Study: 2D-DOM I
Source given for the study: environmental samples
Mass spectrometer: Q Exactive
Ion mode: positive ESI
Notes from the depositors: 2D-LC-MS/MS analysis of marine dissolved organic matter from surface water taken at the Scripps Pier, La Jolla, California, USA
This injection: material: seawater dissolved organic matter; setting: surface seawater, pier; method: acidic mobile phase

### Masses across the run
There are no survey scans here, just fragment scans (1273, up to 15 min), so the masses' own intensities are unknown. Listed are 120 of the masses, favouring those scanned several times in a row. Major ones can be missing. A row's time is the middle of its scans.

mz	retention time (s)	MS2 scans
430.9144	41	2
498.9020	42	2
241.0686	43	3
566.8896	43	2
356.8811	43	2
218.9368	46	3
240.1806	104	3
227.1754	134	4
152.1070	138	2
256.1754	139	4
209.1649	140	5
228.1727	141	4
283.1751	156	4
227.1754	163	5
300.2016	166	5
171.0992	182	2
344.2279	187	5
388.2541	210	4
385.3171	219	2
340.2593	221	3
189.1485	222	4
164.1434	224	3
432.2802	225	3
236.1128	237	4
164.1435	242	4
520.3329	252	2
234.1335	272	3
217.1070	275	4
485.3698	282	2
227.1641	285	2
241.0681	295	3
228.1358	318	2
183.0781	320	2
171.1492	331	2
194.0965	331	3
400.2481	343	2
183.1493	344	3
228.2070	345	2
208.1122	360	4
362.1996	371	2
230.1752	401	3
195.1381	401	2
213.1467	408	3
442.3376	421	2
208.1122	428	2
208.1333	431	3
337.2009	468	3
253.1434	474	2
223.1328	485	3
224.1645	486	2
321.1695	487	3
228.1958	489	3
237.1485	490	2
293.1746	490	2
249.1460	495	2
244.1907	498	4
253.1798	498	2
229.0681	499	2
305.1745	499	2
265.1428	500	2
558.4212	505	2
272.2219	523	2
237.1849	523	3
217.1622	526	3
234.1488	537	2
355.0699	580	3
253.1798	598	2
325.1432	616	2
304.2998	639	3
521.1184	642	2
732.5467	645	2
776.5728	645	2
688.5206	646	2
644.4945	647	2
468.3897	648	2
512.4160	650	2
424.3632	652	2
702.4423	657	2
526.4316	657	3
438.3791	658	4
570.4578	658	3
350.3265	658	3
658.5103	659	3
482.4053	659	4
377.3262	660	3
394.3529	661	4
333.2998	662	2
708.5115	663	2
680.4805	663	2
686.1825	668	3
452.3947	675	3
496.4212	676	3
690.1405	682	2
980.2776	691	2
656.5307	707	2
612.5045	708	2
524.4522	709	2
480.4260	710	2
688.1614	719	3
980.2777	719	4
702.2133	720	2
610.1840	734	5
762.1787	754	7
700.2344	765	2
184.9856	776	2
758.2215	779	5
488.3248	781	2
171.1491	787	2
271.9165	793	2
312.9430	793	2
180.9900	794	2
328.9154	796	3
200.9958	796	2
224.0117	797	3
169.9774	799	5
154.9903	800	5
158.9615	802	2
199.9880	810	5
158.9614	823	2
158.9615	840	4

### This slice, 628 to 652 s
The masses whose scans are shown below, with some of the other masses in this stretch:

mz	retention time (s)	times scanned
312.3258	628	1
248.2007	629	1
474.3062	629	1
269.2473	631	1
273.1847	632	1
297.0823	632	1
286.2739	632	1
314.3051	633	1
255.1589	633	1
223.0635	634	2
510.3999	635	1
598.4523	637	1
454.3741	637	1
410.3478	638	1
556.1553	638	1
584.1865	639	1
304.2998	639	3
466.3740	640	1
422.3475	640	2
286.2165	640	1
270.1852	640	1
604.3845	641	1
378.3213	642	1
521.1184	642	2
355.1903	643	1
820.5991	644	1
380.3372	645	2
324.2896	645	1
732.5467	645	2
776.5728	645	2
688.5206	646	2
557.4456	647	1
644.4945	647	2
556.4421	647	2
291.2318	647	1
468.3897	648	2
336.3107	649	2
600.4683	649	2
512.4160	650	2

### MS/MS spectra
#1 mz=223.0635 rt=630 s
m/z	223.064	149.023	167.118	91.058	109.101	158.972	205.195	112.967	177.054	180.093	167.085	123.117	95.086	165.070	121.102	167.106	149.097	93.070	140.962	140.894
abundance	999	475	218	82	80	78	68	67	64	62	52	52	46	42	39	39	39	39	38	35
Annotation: Low-mass fragments fit 95.086 C7H11+, 93.070 C7H9+.

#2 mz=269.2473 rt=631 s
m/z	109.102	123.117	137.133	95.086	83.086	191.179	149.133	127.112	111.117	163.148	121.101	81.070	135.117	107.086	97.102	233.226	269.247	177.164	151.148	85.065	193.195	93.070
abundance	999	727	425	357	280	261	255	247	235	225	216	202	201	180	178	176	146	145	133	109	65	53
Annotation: The ion is C17H33O2+. Confidence 1.00.
Assigned peaks:
  81.070 = C6H9+
  83.086 = C6H11+
  85.065 = C5H9O+
  93.070 = C7H9+
  95.086 = C7H11+
  97.102 = C7H13+
  107.086 = C8H11+
  109.102 = C8H13+
  111.117 = C8H15+
  121.101 = C9H13+
  123.117 = C9H15+
  127.112 = C8H15O+
  135.117 = C10H15+
  137.133 = C10H17+
  151.148 = C11H19+
  191.179 = C14H23+
  193.195 = C14H25+ (C3H8O2 lost)
  233.226 = C17H29+ (2 H2O lost)
  269.247 = C17H33O2+ (precursor)

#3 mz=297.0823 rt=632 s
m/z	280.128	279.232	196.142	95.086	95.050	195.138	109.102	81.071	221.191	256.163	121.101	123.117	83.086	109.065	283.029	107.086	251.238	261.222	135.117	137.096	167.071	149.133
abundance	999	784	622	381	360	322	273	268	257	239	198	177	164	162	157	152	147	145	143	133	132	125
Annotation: Low-mass fragments fit 95.086 C7H11+, 95.050 C6H7O+, 83.086 C6H11+, 81.071 C6H9+.

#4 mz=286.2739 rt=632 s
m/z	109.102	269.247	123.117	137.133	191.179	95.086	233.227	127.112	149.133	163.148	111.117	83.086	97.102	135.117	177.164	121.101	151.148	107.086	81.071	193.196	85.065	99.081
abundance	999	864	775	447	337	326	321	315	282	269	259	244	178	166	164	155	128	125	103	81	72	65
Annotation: Likely formula C17H32O2 ([M+NH4]+, ion C17H36NO2+). Confidence 0.95.
Assigned peaks:
  81.071 = C6H9+
  83.086 = C6H11+
  85.065 = C5H9O+
  95.086 = C7H11+
  97.102 = C7H13+
  99.081 = C6H11O+
  107.086 = C8H11+
  109.102 = C8H13+
  111.117 = C8H15+
  121.101 = C9H13+
  123.117 = C9H15+
  127.112 = C8H15O+
  135.117 = C10H15+
  137.133 = C10H17+
  149.133 = C11H17+
  151.148 = C11H19+
  191.179 = C14H23+
  193.196 = C14H25+
  233.227 = C17H29+ (2 H2O + NH3 lost)
  269.247 = C17H33O2+ (NH3 lost)

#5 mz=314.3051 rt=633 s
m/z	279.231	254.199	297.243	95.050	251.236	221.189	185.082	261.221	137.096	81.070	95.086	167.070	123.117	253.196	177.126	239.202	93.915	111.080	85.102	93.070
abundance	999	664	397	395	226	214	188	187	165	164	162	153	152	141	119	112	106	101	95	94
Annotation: Ion formula probably C19H40NO2+. This spectrum alone may not be enough to confirm it.

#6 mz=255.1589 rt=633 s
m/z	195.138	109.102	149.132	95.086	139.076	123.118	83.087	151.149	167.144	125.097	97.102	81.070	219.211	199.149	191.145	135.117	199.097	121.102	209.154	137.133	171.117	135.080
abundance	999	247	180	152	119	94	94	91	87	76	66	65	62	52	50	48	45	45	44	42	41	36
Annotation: Likely formula C14H22O4 ([M+H]+, ion C14H23O4+). Confidence 0.88.
Assigned peaks:
  81.070 = C6H9+
  83.087 = C6H11+
  95.086 = C7H11+
  97.102 = C7H13+
  109.102 = C8H13+
  121.102 = C9H13+
  123.118 = C9H15+
  125.097 = C8H13O+
  135.117 = C10H15+
  137.133 = C10H17+
  139.076 = C8H11O2+
  149.132 = C11H17+
  151.149 = C11H19+
  167.144 = C11H19O+ (C3H4O3 lost)
  171.117 = C13H15+
  195.138 = C12H19O2+ (C2H4O2 lost)
  199.097 = C10H15O4+ (C4H8 lost)
  209.154 = C13H21O2+ (CH2O2 lost)

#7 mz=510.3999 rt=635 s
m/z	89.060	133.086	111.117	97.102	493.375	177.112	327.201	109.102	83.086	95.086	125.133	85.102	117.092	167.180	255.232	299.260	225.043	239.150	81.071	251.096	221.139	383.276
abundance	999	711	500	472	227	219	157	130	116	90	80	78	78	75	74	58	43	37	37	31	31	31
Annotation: Likely formula C26H52O8 ([M+NH4]+, ion C26H56NO8+). Confidence 0.96. Likely class: Organooxygen compounds.
Assigned peaks:
  83.086 = C6H11+
  85.102 = C6H13+
  89.060 = C4H9O2+
  95.086 = C7H11+
  97.102 = C7H13+
  109.102 = C8H13+
  111.117 = C8H15+
  117.092 = C6H13O2+
  125.133 = C9H17+
  133.086 = C6H13O3+
  167.180 = C12H23+
  177.112 = C8H17O4+
  255.232 = C16H31O2+
  493.375 = C26H53O8+ (NH3 lost)
Candidates for C26H52O8 [M+NH4]+, with the chance of each:
  0.12 CCCCCCCCC=CCCOCCOCCOCCOCCOCCOCCOCCO (in silico)
  0.05 2-decyl-1,4,7,10,13,16,19,22-octaoxacyclotetracosane, CCCCCCCCCCC1COCCOCCOCCOCCOCCOCCOCCO1
  0.83 not listed

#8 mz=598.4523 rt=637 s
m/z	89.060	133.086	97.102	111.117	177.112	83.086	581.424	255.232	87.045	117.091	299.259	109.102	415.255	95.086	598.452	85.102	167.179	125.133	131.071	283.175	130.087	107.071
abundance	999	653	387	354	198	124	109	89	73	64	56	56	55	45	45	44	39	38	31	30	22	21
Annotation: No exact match. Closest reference: Polidocanol, CCCCCCCCCCCCOCCOCCOCCOCCOCCOCCOCCOCCOCCO ([M+NH4]+ 600.4681), shifted by -2.0157 (-H2). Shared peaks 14, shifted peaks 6. So [M+NH4]+ of C30H60O10. Probably two fewer hydrogens (one more ring or double bond); the site is not known. The link is tentative.
Assigned peaks:
  83.086 = C6H11+
  85.102 = C6H13+
  87.045 = C4H7O2+
  89.060 = C4H9O2+
  95.086 = C7H11+
  97.102 = C7H13+
  107.071 = C4H11O3+
  109.102 = C8H13+
  111.117 = C8H15+
  117.091 = C6H13O2+
  125.133 = C9H17+
  131.071 = C6H11O3+
  133.086 = C6H13O3+
  167.179 = C12H23+
  177.112 = C8H17O4+
  255.232 = C16H31O2+
  283.175 = C12H27O7+
  299.259 = C18H35O3+
  415.255 = C18H39O10+
  598.452 = C30H64NO10+ (precursor)

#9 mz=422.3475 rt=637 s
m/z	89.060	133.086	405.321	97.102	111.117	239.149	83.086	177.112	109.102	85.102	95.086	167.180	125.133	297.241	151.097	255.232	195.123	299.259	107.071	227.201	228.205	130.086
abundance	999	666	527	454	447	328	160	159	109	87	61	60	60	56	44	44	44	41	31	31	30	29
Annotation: Likely formula C22H44O6 ([M+NH4]+, ion C22H48NO6+). Confidence 0.96. Likely class: Organooxygen compounds.
Assigned peaks:
  83.086 = C6H11+
  85.102 = C6H13+
  95.086 = C7H11+
  97.102 = C7H13+
  109.102 = C8H13+
  111.117 = C8H15+
  125.133 = C9H17+
  151.097 = C6H15O4+
  167.180 = C12H23+
  195.123 = C8H19O5+
  239.149 = C10H23O6+
  405.321 = C22H45O6+ (NH3 lost)
Candidates for C22H44O6 [M+NH4]+, with the chance of each:
  0.14 CCCCCCC=CCCCCOCCOCCOCCOCCOCCO (in silico)
  0.86 not listed

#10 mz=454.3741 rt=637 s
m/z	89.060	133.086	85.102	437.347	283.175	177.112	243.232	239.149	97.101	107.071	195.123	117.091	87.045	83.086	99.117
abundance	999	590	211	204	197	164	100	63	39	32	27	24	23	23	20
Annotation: [M+NH4]+ of C23H48O7; a weak lead is CCCCCCCCCCCOCCOCCOCCOCCOCCOCCO or something close to it. Confidence 0.66. Likely class: Organooxygen compounds.
Assigned peaks:
  85.102 = C6H13+
  89.060 = C4H9O2+
  133.086 = C6H13O3+
  177.112 = C8H17O4+
  239.149 = C10H23O6+
  243.232 = C15H31O2+
  283.175 = C12H27O7+
  437.347 = C23H49O7+ (NH3 lost)

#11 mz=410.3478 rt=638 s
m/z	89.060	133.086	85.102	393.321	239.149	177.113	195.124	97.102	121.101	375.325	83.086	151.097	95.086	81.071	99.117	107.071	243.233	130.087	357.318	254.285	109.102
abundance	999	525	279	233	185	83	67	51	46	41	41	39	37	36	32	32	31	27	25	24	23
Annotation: [M+NH4]+ of C21H44O6; a weak lead is 2-[2-[2-[2-(2-undecoxyethoxy)ethoxy]ethoxy]ethoxy]ethanol, CCCCCCCCCCCOCCOCCOCCOCCOCCO or something close to it. Confidence 0.65. Likely class: Organooxygen compounds.
Assigned peaks:
  83.086 = C6H11+
  85.102 = C6H13+
  97.102 = C7H13+
  121.101 = C9H13+
  195.124 = C8H19O5+
  239.149 = C10H23O6+
  393.321 = C21H45O6+ (NH3 lost)

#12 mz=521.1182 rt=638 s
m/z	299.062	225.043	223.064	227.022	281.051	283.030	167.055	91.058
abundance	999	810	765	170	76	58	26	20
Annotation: Reads as siloxane background ion. Confidence 0.95.

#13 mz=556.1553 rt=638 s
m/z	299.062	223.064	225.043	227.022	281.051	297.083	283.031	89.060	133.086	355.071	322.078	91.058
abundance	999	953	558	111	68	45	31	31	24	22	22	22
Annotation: Reads as siloxane background ion. Confidence 0.95.

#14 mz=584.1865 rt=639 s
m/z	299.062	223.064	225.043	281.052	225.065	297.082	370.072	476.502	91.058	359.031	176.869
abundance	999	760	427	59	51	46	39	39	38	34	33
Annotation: Reads as siloxane background ion. Confidence 0.95.

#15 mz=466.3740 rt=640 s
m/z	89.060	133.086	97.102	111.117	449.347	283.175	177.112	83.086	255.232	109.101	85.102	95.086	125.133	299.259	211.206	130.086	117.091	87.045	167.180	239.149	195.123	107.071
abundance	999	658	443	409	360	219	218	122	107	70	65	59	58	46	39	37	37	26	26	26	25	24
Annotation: Likely formula C24H48O7 ([M+NH4]+, ion C24H52NO7+). Confidence 0.95. Likely class: Organooxygen compounds.
Assigned peaks:
  83.086 = C6H11+
  85.102 = C6H13+
  95.086 = C7H11+
  97.102 = C7H13+
  109.101 = C8H13+
  111.117 = C8H15+
  125.133 = C9H17+
  255.232 = C16H31O2+
  283.175 = C12H27O7+
  449.347 = C24H49O7+ (NH3 lost)
Candidates for C24H48O7 [M+NH4]+, with the chance of each:
  0.08 CCCCCCCCCCC=COCCOCCOCCOCCOCCOCCO (in silico)
  0.05 OCCOCCOCCOCCOCCOCCOC1CCCCCCCCCCC1 (in silico)
  0.87 not listed

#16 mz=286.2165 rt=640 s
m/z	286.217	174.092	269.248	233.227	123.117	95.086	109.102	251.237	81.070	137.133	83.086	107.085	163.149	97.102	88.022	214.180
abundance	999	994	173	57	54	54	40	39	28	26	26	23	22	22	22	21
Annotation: The ion is C19H28NO+. Confidence 1.00.
Assigned peaks:
  95.086 = C7H11+
  109.102 = C8H13+
  123.117 = C9H15+
  174.092 = C11H12NO+
  286.217 = C19H28NO+ (precursor)

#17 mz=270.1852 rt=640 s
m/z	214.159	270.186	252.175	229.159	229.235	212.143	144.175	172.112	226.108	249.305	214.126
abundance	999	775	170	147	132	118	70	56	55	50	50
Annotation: Likely formula C18H23NO ([M+H]+, ion C18H24NO+). Confidence 0.84. Likely class: Indoles and derivatives.
Assigned peaks:
  172.112 = C12H14N+ (C6H10O lost)
  212.143 = C15H18N+ (C3H6O lost)
  214.159 = C15H20N+ (C3H4O lost)
  229.159 = C16H21O+ (C2H3N lost)
  252.175 = C18H22N+ (H2O lost)
  270.186 = C18H24NO+ (precursor)

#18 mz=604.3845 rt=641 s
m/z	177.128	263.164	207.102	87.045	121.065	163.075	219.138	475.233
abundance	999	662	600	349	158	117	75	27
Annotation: Likely Cc1cc(CCC(=O)OCCOCCOCCOC(=O)CCc2cc(C)c(O)c(C(C)(C)C)c2)cc(C(C)(C)C)c1O (C34H50O8, [M+NH4]+). Confidence 0.85. Likely class: Benzene and substituted derivatives.
Assigned peaks:
  87.045 = C4H7O2+
  121.065 = C8H9O+
  163.075 = C10H11O2+
  177.128 = C12H17O+
  207.102 = C12H15O3+
  219.138 = C14H19O2+
  263.164 = C16H23O3+
Candidates for C34H50O8 [M+NH4]+, with the chance of each:
  0.85 Cc1cc(CCC(=O)OCCOCCOCCOC(=O)CCc2cc(C)c(O)c(C(C)(C)C)c2)cc(C(C)(C)C)c1O
  0.15 not listed

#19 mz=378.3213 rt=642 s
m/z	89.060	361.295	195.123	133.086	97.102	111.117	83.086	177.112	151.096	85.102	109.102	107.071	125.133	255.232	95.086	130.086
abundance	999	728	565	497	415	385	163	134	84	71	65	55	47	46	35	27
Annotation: Likely formula C20H40O5 ([M+NH4]+, ion C20H44NO5+). Confidence 0.95. Likely class: Organooxygen compounds.
Assigned peaks:
  83.086 = C6H11+
  85.102 = C6H13+
  97.102 = C7H13+
  107.071 = C4H11O3+
  109.102 = C8H13+
  111.117 = C8H15+
  125.133 = C9H17+
  151.096 = C6H15O4+
  195.123 = C8H19O5+
  361.295 = C20H41O5+ (NH3 lost)
Candidates for C20H40O5 [M+NH4]+, with the chance of each:
  0.08 CCCCCCCCC=CCCOCCOCCOCCOCCO (in silico)
  0.05 2-decyl-1,4,7,10,13-pentaoxacyclopentadecane, CCCCCCCCCCC1COCCOCCOCCOCCO1
  0.87 not listed

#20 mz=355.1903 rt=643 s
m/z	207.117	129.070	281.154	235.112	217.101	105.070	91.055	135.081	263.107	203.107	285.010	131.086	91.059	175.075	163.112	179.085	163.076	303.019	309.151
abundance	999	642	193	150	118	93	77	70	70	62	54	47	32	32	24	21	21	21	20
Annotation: The ion is C22H27O4+. Possibly formed in the source. Confidence 1.00.
Assigned peaks:
  91.055 = C7H7+
  105.070 = C8H9+
  129.070 = C10H9+
  131.086 = C10H11+
  135.081 = C9H11O+
  203.107 = C13H15O2+
  207.117 = C16H15+
  235.112 = C17H15O+
  281.154 = C19H21O2+ (C3H6O2 lost)

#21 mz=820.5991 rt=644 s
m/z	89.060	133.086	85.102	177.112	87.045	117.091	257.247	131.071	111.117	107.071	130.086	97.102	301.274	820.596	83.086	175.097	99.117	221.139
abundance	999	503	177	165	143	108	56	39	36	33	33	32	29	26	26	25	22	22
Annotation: [M+NH4]+ of C40H82O15; a weak lead is CCCCCCCCCCCCOCCOCCOCCOCCOCCOCCOCCOCCOCCOCCOCCOCCOCCOCCO or something close to it. Confidence 0.56. Likely class: Organooxygen compounds.
Assigned peaks:
  85.102 = C6H13+
  87.045 = C4H7O2+
  89.060 = C4H9O2+
  117.091 = C6H13O2+
  133.086 = C6H13O3+
  177.112 = C8H17O4+
  820.596 = C40H86NO15+ (precursor)

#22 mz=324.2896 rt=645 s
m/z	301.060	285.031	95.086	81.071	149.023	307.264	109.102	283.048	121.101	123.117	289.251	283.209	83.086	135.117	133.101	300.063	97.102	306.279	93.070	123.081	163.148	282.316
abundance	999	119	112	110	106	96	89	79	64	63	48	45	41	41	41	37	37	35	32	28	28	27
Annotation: The ion is C20H38NO2+. Much of the strong signal is not assigned to this ion.

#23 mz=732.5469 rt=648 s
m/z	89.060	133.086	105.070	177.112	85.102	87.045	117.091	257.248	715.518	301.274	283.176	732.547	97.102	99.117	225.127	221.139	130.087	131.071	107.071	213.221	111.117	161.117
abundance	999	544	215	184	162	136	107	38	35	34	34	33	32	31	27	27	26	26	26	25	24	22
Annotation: [M+NH4]+ of C36H74O13; a weak lead is CCCCCCCCCCCCOCCOCCOCCOCCOCCOCCOCCOCCOCCOCCOCCOCCO or something close to it. Confidence 0.54. Likely class: Organooxygen compounds.
Assigned peaks:
  85.102 = C6H13+
  87.045 = C4H7O2+
  89.060 = C4H9O2+
  105.070 = C8H9+
  117.091 = C6H13O2+
  133.086 = C6H13O3+
  177.112 = C8H17O4+
  732.547 = C36H78NO13+ (precursor)

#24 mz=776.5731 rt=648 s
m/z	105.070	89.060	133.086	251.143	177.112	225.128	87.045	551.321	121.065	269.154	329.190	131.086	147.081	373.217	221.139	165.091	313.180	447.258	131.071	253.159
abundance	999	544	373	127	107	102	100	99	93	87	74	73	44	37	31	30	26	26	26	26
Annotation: Ion formula probably C38H82NO14+. Confidence 0.54.
Assigned peaks:
  87.045 = C4H7O2+
  89.060 = C4H9O2+
  105.070 = C8H9+
  121.065 = C8H9O+
  131.086 = C10H11+
  133.086 = C6H13O3+
  147.081 = C10H11O+
  177.112 = C8H17O4+
  225.128 = C16H17O+
  251.143 = C18H19O+
  269.154 = C18H21O2+
  329.190 = C24H25O+
Candidates for C38H78O14 [M+NH4]+, with the chance of each:
  0.38 CCCCCCCCCCCCOCCOCCOCCOCCOCCOCCOCCOCCOCCOCCOCCOCCOCCO
  0.62 not listed

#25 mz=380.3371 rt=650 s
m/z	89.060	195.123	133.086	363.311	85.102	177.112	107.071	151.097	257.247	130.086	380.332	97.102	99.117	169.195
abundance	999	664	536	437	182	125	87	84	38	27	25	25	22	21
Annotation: [M+NH4]+ of C20H42O5; probably 3,6,9,12-Tetraoxatetracosan-1-ol, CCCCCCCCCCCCOCCOCCOCCOCCO or a near isomer. Confidence 0.83. Likely class: Organooxygen compounds.
Assigned peaks:
  85.102 = C6H13+
  107.071 = C4H11O3+
  151.097 = C6H15O4+
  195.123 = C8H19O5+
  363.311 = C20H43O5+ (NH3 lost)

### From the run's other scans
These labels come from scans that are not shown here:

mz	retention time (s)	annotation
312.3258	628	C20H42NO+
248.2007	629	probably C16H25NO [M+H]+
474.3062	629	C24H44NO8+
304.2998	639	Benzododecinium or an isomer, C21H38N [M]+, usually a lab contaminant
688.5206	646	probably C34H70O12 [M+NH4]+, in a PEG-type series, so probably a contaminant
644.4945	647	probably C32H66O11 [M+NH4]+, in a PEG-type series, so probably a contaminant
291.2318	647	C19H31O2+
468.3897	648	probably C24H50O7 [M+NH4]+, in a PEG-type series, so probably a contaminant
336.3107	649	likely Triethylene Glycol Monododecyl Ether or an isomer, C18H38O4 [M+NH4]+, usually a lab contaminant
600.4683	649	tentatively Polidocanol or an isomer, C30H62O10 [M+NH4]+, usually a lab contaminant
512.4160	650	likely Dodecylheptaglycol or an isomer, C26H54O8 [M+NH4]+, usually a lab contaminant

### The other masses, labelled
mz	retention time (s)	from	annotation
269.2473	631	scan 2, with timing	probably [M+H]+ of the molecule that gives 286.2739 (C17H32O2)
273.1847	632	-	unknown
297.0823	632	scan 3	unknown
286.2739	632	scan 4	probably C17H32O2 [M+NH4]+
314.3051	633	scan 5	tentatively C19H40NO2+
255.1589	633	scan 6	probably C14H22O4 [M+H]+
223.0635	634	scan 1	unknown
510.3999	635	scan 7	probably C26H52O8 [M+NH4]+
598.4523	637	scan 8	probably C30H60O10 [M+NH4]+
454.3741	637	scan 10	tentatively CCCCCCCCCCCOCCOCCOCCOCCOCCOCCO or an isomer, C23H48O7 [M+NH4]+, usually a lab contaminant
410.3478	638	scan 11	tentatively 2-[2-[2-[2-(2-undecoxyethoxy)ethoxy]ethoxy]ethoxy]ethanol or an isomer, C21H44O6 [M+NH4]+, usually a lab contaminant
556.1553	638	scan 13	probably a siloxane background ion
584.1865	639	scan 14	probably a siloxane background ion
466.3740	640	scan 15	probably C24H48O7 [M+NH4]+
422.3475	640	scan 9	probably C22H44O6 [M+NH4]+
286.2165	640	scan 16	C19H28NO+
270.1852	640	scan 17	probably C18H23NO [M+H]+
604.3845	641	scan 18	likely Cc1cc(CCC(=O)OCCOCCOCCOC(=O)CCc2cc(C)c(O)c(C(C)(C)C)c2)cc(C(C)(C)C)c1O, C34H50O8 [M+NH4]+, usually a lab contaminant
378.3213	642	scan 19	probably C20H40O5 [M+NH4]+
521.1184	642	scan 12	probably a siloxane background ion
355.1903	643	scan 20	C22H27O4+
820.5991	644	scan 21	tentatively CCCCCCCCCCCCOCCOCCOCCOCCOCCOCCOCCOCCOCCOCCOCCOCCOCCOCCO or an isomer, C40H82O15 [M+NH4]+, usually a lab contaminant
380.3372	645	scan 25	likely 3,6,9,12-Tetraoxatetracosan-1-ol or an isomer, C20H42O5 [M+NH4]+, usually a lab contaminant
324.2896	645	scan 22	probably C20H38NO2+ (the spectrum may be mixed)
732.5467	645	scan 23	tentatively CCCCCCCCCCCCOCCOCCOCCOCCOCCOCCOCCOCCOCCOCCOCCOCCO or an isomer, C36H74O13 [M+NH4]+, usually a lab contaminant
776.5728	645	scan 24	tentatively C38H82NO14+, in a PEG-type series, so probably a contaminant
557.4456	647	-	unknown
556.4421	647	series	probably an ethoxylated polymer, one of a series 44.026 Da apart in neutral mass

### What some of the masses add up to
- At 632 s, 2 masses probably come from one molecule, C17H32O2: 286.2739 [M+NH4]+ and 269.2473 [M+H]+.